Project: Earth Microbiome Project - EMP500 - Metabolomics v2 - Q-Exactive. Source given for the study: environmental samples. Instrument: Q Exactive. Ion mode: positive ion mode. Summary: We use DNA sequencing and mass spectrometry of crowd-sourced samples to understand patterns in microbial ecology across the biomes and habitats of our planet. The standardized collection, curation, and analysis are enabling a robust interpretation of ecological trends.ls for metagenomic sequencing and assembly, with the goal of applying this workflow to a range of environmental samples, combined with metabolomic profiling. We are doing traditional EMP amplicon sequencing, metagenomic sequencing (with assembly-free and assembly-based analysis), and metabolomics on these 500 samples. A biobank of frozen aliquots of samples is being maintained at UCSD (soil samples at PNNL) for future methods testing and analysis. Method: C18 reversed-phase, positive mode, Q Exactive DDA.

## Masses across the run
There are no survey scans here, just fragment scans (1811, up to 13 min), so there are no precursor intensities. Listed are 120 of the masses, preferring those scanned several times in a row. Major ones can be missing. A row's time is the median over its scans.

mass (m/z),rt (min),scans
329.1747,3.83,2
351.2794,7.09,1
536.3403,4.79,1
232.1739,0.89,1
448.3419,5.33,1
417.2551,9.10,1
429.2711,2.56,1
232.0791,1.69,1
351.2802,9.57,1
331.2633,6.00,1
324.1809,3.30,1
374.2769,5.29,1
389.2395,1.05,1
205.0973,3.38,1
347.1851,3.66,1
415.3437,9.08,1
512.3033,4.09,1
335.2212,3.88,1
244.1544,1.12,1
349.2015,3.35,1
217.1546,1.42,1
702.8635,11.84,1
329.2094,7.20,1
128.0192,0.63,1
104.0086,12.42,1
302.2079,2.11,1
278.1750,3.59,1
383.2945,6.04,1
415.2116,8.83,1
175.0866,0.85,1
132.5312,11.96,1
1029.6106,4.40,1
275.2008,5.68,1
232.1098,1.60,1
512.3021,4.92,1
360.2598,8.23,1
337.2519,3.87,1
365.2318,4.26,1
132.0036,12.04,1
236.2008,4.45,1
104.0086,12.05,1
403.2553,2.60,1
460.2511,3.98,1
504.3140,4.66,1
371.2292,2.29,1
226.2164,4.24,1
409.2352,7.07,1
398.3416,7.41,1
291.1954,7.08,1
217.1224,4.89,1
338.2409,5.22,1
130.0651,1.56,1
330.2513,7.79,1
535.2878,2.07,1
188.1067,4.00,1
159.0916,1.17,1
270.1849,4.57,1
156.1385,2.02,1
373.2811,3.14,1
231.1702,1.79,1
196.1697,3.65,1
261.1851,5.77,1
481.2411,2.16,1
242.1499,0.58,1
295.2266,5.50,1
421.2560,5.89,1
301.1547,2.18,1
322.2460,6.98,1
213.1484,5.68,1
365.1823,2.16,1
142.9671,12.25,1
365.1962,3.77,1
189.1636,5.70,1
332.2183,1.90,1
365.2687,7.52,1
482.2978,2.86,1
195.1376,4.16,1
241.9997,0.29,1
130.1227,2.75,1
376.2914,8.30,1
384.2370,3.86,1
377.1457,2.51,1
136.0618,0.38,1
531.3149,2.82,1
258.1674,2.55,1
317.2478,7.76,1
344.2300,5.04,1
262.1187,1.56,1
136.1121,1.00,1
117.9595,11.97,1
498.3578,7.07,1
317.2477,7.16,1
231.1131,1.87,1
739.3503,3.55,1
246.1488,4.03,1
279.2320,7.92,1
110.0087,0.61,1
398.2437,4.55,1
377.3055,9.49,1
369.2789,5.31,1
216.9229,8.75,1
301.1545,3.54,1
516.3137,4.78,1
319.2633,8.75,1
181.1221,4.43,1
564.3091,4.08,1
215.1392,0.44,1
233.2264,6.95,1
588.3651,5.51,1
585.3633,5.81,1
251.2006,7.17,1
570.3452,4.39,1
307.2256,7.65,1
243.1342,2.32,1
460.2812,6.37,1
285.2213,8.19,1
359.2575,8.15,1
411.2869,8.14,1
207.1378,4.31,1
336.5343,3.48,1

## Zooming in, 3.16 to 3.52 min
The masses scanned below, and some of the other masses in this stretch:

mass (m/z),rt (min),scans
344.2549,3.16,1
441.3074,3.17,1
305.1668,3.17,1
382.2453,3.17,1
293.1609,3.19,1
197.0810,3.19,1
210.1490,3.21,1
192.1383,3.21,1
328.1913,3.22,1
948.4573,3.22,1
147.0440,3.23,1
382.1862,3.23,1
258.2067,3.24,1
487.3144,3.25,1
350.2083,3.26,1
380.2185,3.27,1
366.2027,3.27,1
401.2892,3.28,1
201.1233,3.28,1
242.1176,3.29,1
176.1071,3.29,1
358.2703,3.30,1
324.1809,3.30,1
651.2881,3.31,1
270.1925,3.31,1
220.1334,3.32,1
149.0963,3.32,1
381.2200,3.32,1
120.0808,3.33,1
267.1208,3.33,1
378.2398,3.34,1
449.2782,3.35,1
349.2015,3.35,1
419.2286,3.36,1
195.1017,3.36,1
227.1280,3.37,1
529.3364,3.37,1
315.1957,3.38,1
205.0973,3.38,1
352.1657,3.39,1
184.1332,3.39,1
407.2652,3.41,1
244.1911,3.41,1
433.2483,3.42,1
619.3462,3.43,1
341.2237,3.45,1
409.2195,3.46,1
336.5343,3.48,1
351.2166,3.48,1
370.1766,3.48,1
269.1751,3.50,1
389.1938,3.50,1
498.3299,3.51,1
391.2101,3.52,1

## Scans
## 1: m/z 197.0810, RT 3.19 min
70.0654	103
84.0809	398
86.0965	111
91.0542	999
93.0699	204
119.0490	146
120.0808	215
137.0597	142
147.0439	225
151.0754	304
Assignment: Precursor loses CH2O2 to 151.0754, C2H4O2 to 137.0597. Fragments with one fitting formula: 151.0754 C9H11O2+, 137.0597 C8H9O2+, 120.0808 C8H10N+, 93.0699 C7H9+, 91.0542 C7H7+. No confident formula. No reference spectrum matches.

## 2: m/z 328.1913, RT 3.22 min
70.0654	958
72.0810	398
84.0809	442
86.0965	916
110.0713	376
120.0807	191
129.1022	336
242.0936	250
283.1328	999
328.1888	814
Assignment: Precursor loses C2H7N to 283.1328. Tentative formulas, best first: C20H26NO3+, score 0.63. If right, neutral C20H25NO3, [M+H]+. Under C20H26NO3+: fragments: 283.1328 C18H19O3+, 120.0807 C8H10N+, 86.0965 C5H12N+, 84.0809 C5H10N+, 72.0810 C4H10N+, 70.0654 C4H8N+. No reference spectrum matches.

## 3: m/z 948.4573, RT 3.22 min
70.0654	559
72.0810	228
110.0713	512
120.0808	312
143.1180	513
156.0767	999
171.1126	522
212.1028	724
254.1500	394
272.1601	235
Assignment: Fragments with one fitting formula: 171.1126 C8H15N2O2+, 156.0767 C6H10N3O2+, 143.1180 C7H15N2O+, 120.0808 C8H10N+, 110.0713 C5H8N3+, 72.0810 C4H10N+, 70.0654 C4H8N+. No confident formula. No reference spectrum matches.

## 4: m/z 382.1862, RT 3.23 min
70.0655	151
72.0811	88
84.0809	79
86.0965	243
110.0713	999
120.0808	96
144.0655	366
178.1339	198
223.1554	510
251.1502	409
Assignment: Fragments with one fitting formula: 144.0655 C6H10NO3+, 120.0808 C8H10N+, 110.0713 C5H8N3+, 86.0965 C5H12N+, 84.0809 C5H10N+, 72.0811 C4H10N+, 70.0655 C4H8N+. No confident formula. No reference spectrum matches.

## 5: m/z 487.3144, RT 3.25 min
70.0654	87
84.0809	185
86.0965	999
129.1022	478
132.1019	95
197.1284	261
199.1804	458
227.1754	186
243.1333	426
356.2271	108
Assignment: C23H43N4O7+; most likely C23H42N4O7 as [M+H]+. No structure assigned. Estimated probability 0.93.
Peak formulas, by exact mass:
70.0654 C4H8N+
84.0809 C5H10N+
86.0965 C5H12N+
129.1022 C6H13N2O+
132.1019 C6H14NO2+
197.1284 C10H17N2O2+
199.1804 C11H23N2O+
227.1754 C12H23N2O2+
243.1333 C11H19N2O4+

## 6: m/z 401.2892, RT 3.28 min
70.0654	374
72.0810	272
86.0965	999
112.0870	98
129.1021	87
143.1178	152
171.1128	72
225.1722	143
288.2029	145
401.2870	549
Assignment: [M+H]+ of C18H36N6O4; a weak lead is Arg-Ile-Leu, CCC(C)C(NC(=O)C(N)CCCN=C(N)N)C(=O)NC(CC(C)C)C(=O)O or something close to it. Estimated probability 0.50.
Peak formulas, by exact mass:
70.0654 C4H8N+
72.0810 C4H10N+
86.0965 C5H12N+
112.0870 C5H10N3+
129.1021 C6H13N2O+
143.1178 C7H15N2O+
171.1128 C8H15N2O2+
288.2029 C12H26N5O3+
401.2870 C18H37N6O4+ precursor

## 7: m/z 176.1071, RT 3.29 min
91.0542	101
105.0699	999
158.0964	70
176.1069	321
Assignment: Ion formula C11H14NO+; adduct and structure open. Estimated probability 1.00.
Peak formulas, by exact mass:
91.0542 C7H7+ (C4H7NO lost)
105.0699 C8H9+ (C3H5NO lost)
158.0964 C11H12N+ (H2O lost)
176.1069 C11H14NO+ precursor

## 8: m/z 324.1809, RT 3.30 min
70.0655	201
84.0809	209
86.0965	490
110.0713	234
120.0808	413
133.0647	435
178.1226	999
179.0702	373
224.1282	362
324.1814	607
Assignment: C17H26NO5+; most likely C17H25NO5 as [M+H]+. No structure assigned. Estimated probability 0.80. Likely class: Carboxylic acids and derivatives.
Peak formulas, by exact mass:
70.0655 C4H8N+
84.0809 C5H10N+
86.0965 C5H12N+
120.0808 C8H10N+
133.0647 C9H9O+
178.1226 C11H16NO+
179.0702 C10H11O3+
224.1282 C12H18NO3+
324.1814 C17H26NO5+ precursor

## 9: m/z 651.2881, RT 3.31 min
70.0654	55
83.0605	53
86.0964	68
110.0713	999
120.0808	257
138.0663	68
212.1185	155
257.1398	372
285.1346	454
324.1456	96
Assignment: Best ion formula, uncertain: C31H39N8O8+. Estimated probability 0.58.
Peak formulas, by exact mass:
70.0654 C4H8N+
83.0605 C4H7N2+
86.0964 C5H12N+
110.0713 C5H8N3+
120.0808 C8H10N+
138.0663 C6H8N3O+
212.1185 C13H14N3+
257.1398 C14H17N4O+
285.1346 C15H17N4O2+
324.1456 C17H18N5O2+

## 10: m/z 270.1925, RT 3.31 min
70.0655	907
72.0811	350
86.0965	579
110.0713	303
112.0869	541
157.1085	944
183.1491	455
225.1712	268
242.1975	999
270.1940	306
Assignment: Best ion formula, uncertain: C12H24N5O2+. Estimated probability 0.82. Likely class: Carboxylic acids and derivatives.
Peak formulas, by exact mass:
70.0655 C4H8N+
72.0811 C4H10N+
86.0965 C5H12N+
110.0713 C5H8N3+
112.0869 C5H10N3+
157.1085 C6H13N4O+
183.1491 C10H19N2O+ (C2H5N3O lost)
225.1712 C11H21N4O+ (CH3NO lost)
242.1975 C11H24N5O+ (CO lost)
270.1940 C12H24N5O2+ precursor

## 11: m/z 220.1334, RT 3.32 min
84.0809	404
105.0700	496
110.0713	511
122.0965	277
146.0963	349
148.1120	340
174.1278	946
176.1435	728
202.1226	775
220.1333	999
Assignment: C13H18NO2+; most likely C13H17NO2 as [M+H]+. No structure assigned. Estimated probability 0.82.
Peak formulas, by exact mass:
84.0809 C5H10N+
105.0700 C8H9+
122.0965 C8H12N+ (C5H6O2 lost)
146.0963 C10H12N+ (C3H6O2 lost)
148.1120 C10H14N+ (C3H4O2 lost)
174.1278 C12H16N+ (CH2O2 lost)
176.1435 C12H18N+ (CO2 lost)
202.1226 C13H16NO+ (H2O lost)
220.1333 C13H18NO2+ precursor

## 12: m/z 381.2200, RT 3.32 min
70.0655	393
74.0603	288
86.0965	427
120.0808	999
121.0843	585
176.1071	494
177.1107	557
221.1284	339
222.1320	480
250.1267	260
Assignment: Fragments with one fitting formula: 120.0808 C8H10N+, 86.0965 C5H12N+, 74.0603 C3H8NO+, 70.0655 C4H8N+. No confident formula. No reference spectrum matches.

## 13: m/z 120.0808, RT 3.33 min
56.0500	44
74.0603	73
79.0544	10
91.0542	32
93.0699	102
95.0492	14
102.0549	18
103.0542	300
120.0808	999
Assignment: Ion formula C8H10N+; adduct and structure open. May be an in-source fragment. Estimated probability 1.00.
Peak formulas, by exact mass:
56.0500 C3H6N+ (C5H4 lost)
91.0542 C7H7+ (CH3N lost)
93.0699 C7H9+ (HCN lost)
103.0542 C8H7+ (NH3 lost)
120.0808 C8H10N+ precursor

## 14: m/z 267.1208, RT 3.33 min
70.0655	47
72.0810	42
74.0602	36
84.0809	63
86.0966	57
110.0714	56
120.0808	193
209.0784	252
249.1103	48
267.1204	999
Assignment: Precursor loses H2O to 249.1103. Fragments with one fitting formula: 120.0808 C8H10N+, 110.0714 C5H8N3+, 86.0966 C5H12N+, 84.0809 C5H10N+, 74.0602 C3H8NO+, 72.0810 C4H10N+, 70.0655 C4H8N+. Tentative formulas, best first: C10H15N6O3+, score 0.45. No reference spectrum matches.

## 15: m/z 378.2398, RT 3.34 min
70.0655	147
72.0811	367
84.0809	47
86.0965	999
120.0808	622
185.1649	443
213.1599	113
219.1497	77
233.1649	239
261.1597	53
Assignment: C20H32N3O4+; most likely C20H31N3O4 as [M+H]+. No structure assigned. Estimated probability 0.98. Likely class: Polypeptides.
Peak formulas, by exact mass:
70.0655 C4H8N+
72.0811 C4H10N+
84.0809 C5H10N+
86.0965 C5H12N+
120.0808 C8H10N+
185.1649 C10H21N2O+
213.1599 C11H21N2O2+
219.1497 C13H19N2O+
233.1649 C14H21N2O+
261.1597 C15H21N2O2+
Candidates for C20H31N3O4 [M+H]+, with the chance of each:
Val-Leu-Phe, CC(C)CC(NC(=O)C(N)C(C)C)C(=O)NC(Cc1ccccc1)C(=O)O, p=19%
Val-Ile-Phe, CCC(C)C(NC(=O)C(N)C(C)C)C(=O)NC(Cc1ccccc1)C(=O)O, p=8%
other, p=73%

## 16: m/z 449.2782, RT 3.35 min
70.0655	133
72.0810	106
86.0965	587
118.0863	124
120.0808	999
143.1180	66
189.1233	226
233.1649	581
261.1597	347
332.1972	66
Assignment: C23H37N4O5+; most likely C23H36N4O5 as [M+H]+. No structure assigned. Estimated probability 0.95. Likely class: Polypeptides.
Peak formulas, by exact mass:
70.0655 C4H8N+
72.0810 C4H10N+
86.0965 C5H12N+
118.0863 C5H12NO2+
120.0808 C8H10N+
143.1180 C7H15N2O+
189.1233 C8H17N2O3+
233.1649 C14H21N2O+
261.1597 C15H21N2O2+
332.1972 C18H26N3O3+

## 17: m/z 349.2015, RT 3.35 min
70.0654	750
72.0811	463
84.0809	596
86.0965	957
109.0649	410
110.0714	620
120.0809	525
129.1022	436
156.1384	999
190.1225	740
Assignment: Fragments with one fitting formula: 156.1384 C9H18NO+, 129.1022 C6H13N2O+, 120.0809 C8H10N+, 110.0714 C5H8N3+, 109.0649 C7H9O+, 86.0965 C5H12N+, 84.0809 C5H10N+, 72.0811 C4H10N+, 70.0654 C4H8N+. Tentative formulas, best first: C21H25N4O+, score 0.44. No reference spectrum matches.

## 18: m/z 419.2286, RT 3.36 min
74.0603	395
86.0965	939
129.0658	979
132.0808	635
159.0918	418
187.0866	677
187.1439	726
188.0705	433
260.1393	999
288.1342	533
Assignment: [M+H]+ of C21H30N4O5; a weak lead is CCC(C)C(NC(=O)C(Cc1c[nH]c2ccccc12)NC(=O)C(N)C(C)O)C(=O)O or something close to it. Estimated probability 0.52. Likely class: Polypeptides.
Peak formulas, by exact mass:
74.0603 C3H8NO+
86.0965 C5H12N+
129.0658 C5H9N2O2+
132.0808 C9H10N+
159.0918 C10H11N2+
187.0866 C11H11N2O+
187.1439 C9H19N2O2+
188.0705 C11H10NO2+
260.1393 C14H18N3O2+
288.1342 C15H18N3O3+

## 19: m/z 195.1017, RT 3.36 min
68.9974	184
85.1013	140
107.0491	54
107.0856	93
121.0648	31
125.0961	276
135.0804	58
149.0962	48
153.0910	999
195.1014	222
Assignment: Ion formula C11H15O3+; adduct and structure open. Estimated probability 1.00.
Peak formulas, by exact mass:
68.9974 C3HO2+
107.0491 C7H7O+ (C4H8O2 lost)
107.0856 C8H11+ (C3H4O3 lost)
125.0961 C8H13O+ (C3H2O2 lost)
135.0804 C9H11O+ (C2H4O2 lost)
149.0962 C10H13O+ (CH2O2 lost)
153.0910 C9H13O2+ (C2H2O lost)
195.1014 C11H15O3+ precursor

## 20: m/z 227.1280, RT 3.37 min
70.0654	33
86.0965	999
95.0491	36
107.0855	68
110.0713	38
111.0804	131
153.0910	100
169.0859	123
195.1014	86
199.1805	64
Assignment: Fragments with one fitting formula: 153.0910 C9H13O2+, 111.0804 C7H11O+, 107.0855 C8H11+, 86.0965 C5H12N+. No confident formula. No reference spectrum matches.

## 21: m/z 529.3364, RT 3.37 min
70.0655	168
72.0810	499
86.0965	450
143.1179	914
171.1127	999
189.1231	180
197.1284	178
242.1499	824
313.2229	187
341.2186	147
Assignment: Fragments with one fitting formula: 171.1127 C8H15N2O2+, 143.1179 C7H15N2O+, 86.0965 C5H12N+, 72.0810 C4H10N+, 70.0655 C4H8N+. No confident formula. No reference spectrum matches.

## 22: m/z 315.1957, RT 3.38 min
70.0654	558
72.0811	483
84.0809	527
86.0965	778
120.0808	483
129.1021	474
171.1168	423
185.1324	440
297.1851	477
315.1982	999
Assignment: Precursor loses H2O to 297.1851. Fragments with one fitting formula: 171.1168 C13H15+, 129.1021 C6H13N2O+, 120.0808 C8H10N+, 86.0965 C5H12N+, 84.0809 C5H10N+, 72.0811 C4H10N+, 70.0654 C4H8N+. No confident formula. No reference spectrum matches.

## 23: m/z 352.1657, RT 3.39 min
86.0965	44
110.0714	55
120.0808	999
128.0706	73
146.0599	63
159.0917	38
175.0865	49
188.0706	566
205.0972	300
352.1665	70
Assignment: Neutral formula C20H21N3O3 ([M+H]+); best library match H-phe-trp-oh, SMILES NC(Cc1ccccc1)C(=O)NC(Cc1c[nH]c2ccccc12)C(=O)O. Compound class: Organic acids and derivatives / Carboxylic acids and derivatives.
Peak formulas, by exact mass:
120.0808 C8H10N+ phenylalanine immonium
146.0599 C9H8NO+
159.0917 C10H11N2+ tryptophan immonium
175.0865 C10H11N2O+
188.0706 C11H10NO2+ from *C(Cc1c[nH]c2ccccc12)C(=O)O
205.0972 C11H13N2O2+ from *NC(Cc1c[nH]c2ccccc12)C(=O)O
352.1665 C20H22N3O3+ precursor

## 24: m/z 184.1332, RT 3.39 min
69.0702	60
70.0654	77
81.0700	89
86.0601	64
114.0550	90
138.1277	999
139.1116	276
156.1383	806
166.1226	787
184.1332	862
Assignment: C10H18NO2+; most likely C10H17NO2 as [M+H]+. No structure assigned. Estimated probability 0.71.
Peak formulas, by exact mass:
69.0702 C5H9+
70.0654 C4H8N+
81.0700 C6H9+
86.0601 C4H8NO+ (C6H10O lost)
114.0550 C5H8NO2+ (C5H10 lost)
138.1277 C9H16N+ (CH2O2 lost)
139.1116 C9H15O+ (CH3NO lost)
156.1383 C9H18NO+ (CO lost)
166.1226 C10H16NO+ (H2O lost)
184.1332 C10H18NO2+ precursor

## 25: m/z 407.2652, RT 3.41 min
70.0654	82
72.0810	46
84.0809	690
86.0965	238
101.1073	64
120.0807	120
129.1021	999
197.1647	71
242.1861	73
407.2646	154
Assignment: C21H35N4O4+; most likely C21H34N4O4 as [M+H]+. No structure assigned. Estimated probability 0.98. Likely class: Polypeptides.
Peak formulas, by exact mass:
70.0654 C4H8N+
72.0810 C4H10N+
84.0809 C5H10N+
86.0965 C5H12N+
101.1073 C5H13N2+
120.0807 C8H10N+
129.1021 C6H13N2O+
197.1647 C11H21N2O+
242.1861 C12H24N3O2+
407.2646 C21H35N4O4+ precursor
Candidates for C21H34N4O4 [M+H]+, with the chance of each:
Lys-Leu-Phe, CC(C)CC(NC(=O)C(N)CCCCN)C(=O)NC(Cc1ccccc1)C(=O)O, p=17%
Lys-Ile-Phe, CCC(C)C(NC(=O)C(N)CCCCN)C(=O)NC(Cc1ccccc1)C(=O)O, p=12%
Leu-Lys-Phe, CC(C)CC(N)C(=O)NC(CCCCN)C(=O)NC(Cc1ccccc1)C(=O)O, p=5%
other, p=66%

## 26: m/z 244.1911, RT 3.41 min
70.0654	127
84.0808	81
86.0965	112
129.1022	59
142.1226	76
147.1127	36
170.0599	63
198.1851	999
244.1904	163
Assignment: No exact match. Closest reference: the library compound, CCC=CCCCNC(C(=O)O)C(C)C ([M+H]+ 214.1802), shifted by +30.0106 (+CH2O). Likely C13H25NO3, observed as [M+H]+. The formula is firmer than the structure.
Peak formulas, by exact mass:
84.0808 C5H10N+
86.0965 C5H12N+
198.1851 C12H24NO+ (CH2O2 lost)
244.1904 C13H26NO3+ precursor

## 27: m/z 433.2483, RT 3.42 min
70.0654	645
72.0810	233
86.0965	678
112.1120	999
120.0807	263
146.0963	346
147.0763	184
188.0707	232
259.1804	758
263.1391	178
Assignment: Tentative formulas, best first: C27H33N2O3+, score 0.70. If right, neutral C27H32N2O3, [M+H]+. Under C27H33N2O3+: peaks explained: 263.1391 C14H19N2O3+, 259.1804 C16H23N2O+, 188.0707 C11H10NO2+, 147.0763 C5H11N2O3+, 146.0963 C10H12N+, 120.0807 C8H10N+, 112.1120 C7H14N+, 86.0965 C5H12N+, 72.0810 C4H10N+, 70.0654 C4H8N+. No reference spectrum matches.

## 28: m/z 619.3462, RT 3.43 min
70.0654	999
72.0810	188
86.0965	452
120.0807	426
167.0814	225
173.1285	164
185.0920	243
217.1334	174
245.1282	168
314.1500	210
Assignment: C30H47N6O8+; most likely C30H46N6O8 as [M+H]+. No structure assigned. Estimated probability 0.74.
Peak formulas, by exact mass:
70.0654 C4H8N+
72.0810 C4H10N+
86.0965 C5H12N+
120.0807 C8H10N+
167.0814 C8H11N2O2+
173.1285 C8H17N2O2+
185.0920 C8H13N2O3+
217.1334 C13H17N2O+
245.1282 C14H17N2O2+
314.1500 C17H20N3O3+
Candidates for C30H46N6O8 [M+H]+, with the chance of each:
CC(C)CC(NC(=O)C(CO)NC(=O)C1CCCN1C(=O)C(N)Cc1ccccc1)C(=O)NC(C(=O)NCC(=O)O)C(C)C (in silico), p=10%
CCC(C)C(NC(=O)C(CO)NC(=O)C1CCCN1C(=O)C(N)Cc1ccccc1)C(=O)NC(C(=O)NCC(=O)O)C(C)C (in silico), p=3%
other, p=87%

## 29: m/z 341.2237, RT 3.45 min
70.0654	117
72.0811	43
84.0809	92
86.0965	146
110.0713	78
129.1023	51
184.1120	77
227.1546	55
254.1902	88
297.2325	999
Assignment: Fragments with one fitting formula: 129.1023 C6H13N2O+, 110.0713 C5H8N3+, 86.0965 C5H12N+, 84.0809 C5H10N+, 70.0654 C4H8N+. No confident formula. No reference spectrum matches.

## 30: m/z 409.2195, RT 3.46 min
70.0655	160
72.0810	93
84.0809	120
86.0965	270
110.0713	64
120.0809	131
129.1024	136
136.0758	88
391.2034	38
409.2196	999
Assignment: Fragments with one fitting formula: 136.0758 C8H10NO+, 129.1024 C6H13N2O+, 120.0809 C8H10N+, 110.0713 C5H8N3+, 86.0965 C5H12N+, 84.0809 C5H10N+, 72.0810 C4H10N+, 70.0655 C4H8N+. Tentative formulas, best first: C18H29N6O5+, score 0.18. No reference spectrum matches.

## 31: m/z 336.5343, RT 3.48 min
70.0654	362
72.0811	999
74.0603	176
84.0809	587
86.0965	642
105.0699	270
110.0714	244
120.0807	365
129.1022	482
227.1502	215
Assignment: Fragments with one fitting formula: 129.1022 C6H13N2O+, 120.0807 C8H10N+, 110.0714 C5H8N3+, 105.0699 C8H9+, 86.0965 C5H12N+, 84.0809 C5H10N+, 74.0603 C3H8NO+, 72.0811 C4H10N+, 70.0654 C4H8N+. No confident formula. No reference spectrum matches.

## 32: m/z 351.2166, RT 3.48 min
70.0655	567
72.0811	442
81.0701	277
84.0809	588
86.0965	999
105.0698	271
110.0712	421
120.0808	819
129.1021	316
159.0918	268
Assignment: Fragments with one fitting formula: 159.0918 C10H11N2+, 129.1021 C6H13N2O+, 120.0808 C8H10N+, 110.0712 C5H8N3+, 105.0698 C8H9+, 86.0965 C5H12N+, 84.0809 C5H10N+, 81.0701 C6H9+, 72.0811 C4H10N+, 70.0655 C4H8N+. No confident formula. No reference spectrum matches.

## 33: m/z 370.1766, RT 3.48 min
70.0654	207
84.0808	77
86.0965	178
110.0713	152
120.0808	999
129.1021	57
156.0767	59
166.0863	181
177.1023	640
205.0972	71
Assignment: [M+H]+ of C20H23N3O4; a weak lead is Gly-Phe-Phe, NCC(=O)NC(Cc1ccccc1)C(=O)NC(Cc1ccccc1)C(=O)O or something close to it. Estimated probability 0.64. Likely class: Carboxylic acids and derivatives.
Peak formulas, by exact mass:
70.0654 C4H8N+
84.0808 C5H10N+
86.0965 C5H12N+
110.0713 C5H8N3+
120.0808 C8H10N+
129.1021 C6H13N2O+
156.0767 C6H10N3O2+
166.0863 C9H12NO2+
177.1023 C10H13N2O+
205.0972 C11H13N2O2+

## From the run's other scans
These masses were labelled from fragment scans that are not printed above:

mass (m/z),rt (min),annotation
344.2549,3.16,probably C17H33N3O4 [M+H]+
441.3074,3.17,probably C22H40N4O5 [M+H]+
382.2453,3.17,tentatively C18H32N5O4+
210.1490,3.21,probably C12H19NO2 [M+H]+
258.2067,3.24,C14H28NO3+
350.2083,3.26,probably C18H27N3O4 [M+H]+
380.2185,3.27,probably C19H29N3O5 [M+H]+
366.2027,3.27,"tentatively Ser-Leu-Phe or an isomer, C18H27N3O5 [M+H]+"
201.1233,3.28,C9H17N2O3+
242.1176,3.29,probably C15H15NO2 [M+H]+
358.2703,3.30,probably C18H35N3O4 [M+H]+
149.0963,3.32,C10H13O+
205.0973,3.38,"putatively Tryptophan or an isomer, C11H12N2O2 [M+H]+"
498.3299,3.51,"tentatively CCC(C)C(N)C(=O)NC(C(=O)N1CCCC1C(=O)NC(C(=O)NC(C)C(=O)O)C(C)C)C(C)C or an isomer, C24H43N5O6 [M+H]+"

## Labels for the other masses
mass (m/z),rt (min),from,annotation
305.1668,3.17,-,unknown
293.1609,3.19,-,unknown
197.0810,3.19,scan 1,unknown
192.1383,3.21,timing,probably [M+H-H2O]+ of the molecule that gives 210.1490 (C12H19NO2)
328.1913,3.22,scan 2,unknown
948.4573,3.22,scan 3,unknown
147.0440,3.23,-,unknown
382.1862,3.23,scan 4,unknown
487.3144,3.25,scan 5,probably C23H42N4O7 [M+H]+
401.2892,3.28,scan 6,"tentatively Arg-Ile-Leu or an isomer, C18H36N6O4 [M+H]+"
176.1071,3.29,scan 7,C11H14NO+
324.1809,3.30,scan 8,probably C17H25NO5 [M+H]+
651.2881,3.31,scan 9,tentatively C31H39N8O8+
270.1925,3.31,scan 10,tentatively C12H24N5O2+
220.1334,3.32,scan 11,probably C13H17NO2 [M+H]+
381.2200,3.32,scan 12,unknown
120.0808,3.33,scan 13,C8H10N+
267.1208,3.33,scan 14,unknown
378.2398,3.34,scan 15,probably C20H31N3O4 [M+H]+
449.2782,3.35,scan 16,probably C23H36N4O5 [M+H]+
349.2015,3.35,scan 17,unknown
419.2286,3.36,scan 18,"tentatively CCC(C)C(NC(=O)C(Cc1c[nH]c2ccccc12)NC(=O)C(N)C(C)O)C(=O)O or an isomer, C21H30N4O5 [M+H]+"
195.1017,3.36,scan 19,C11H15O3+
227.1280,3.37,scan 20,unknown
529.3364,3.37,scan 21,unknown
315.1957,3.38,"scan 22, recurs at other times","unknown (perhaps background, or a peak's tail)"
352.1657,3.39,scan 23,"putatively H-phe-trp-oh, C20H21N3O3 [M+H]+"
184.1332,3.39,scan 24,probably C10H17NO2 [M+H]+
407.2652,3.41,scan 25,probably C21H34N4O4 [M+H]+
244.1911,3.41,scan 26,probably C13H25NO3 [M+H]+
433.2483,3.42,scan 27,unknown
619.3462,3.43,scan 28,probably C30H46N6O8 [M+H]+
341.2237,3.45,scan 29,unknown
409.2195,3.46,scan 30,unknown
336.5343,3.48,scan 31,unknown
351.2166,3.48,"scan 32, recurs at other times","unknown (perhaps background, or a peak's tail)"
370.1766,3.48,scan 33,"tentatively Gly-Phe-Phe or an isomer, C20H23N3O4 [M+H]+"
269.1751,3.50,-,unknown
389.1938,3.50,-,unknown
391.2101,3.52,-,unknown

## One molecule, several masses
- At 3.21 min, 2 masses probably come from one molecule, C12H19NO2: 210.1490 [M+H]+ and 192.1383 [M+H-H2O]+.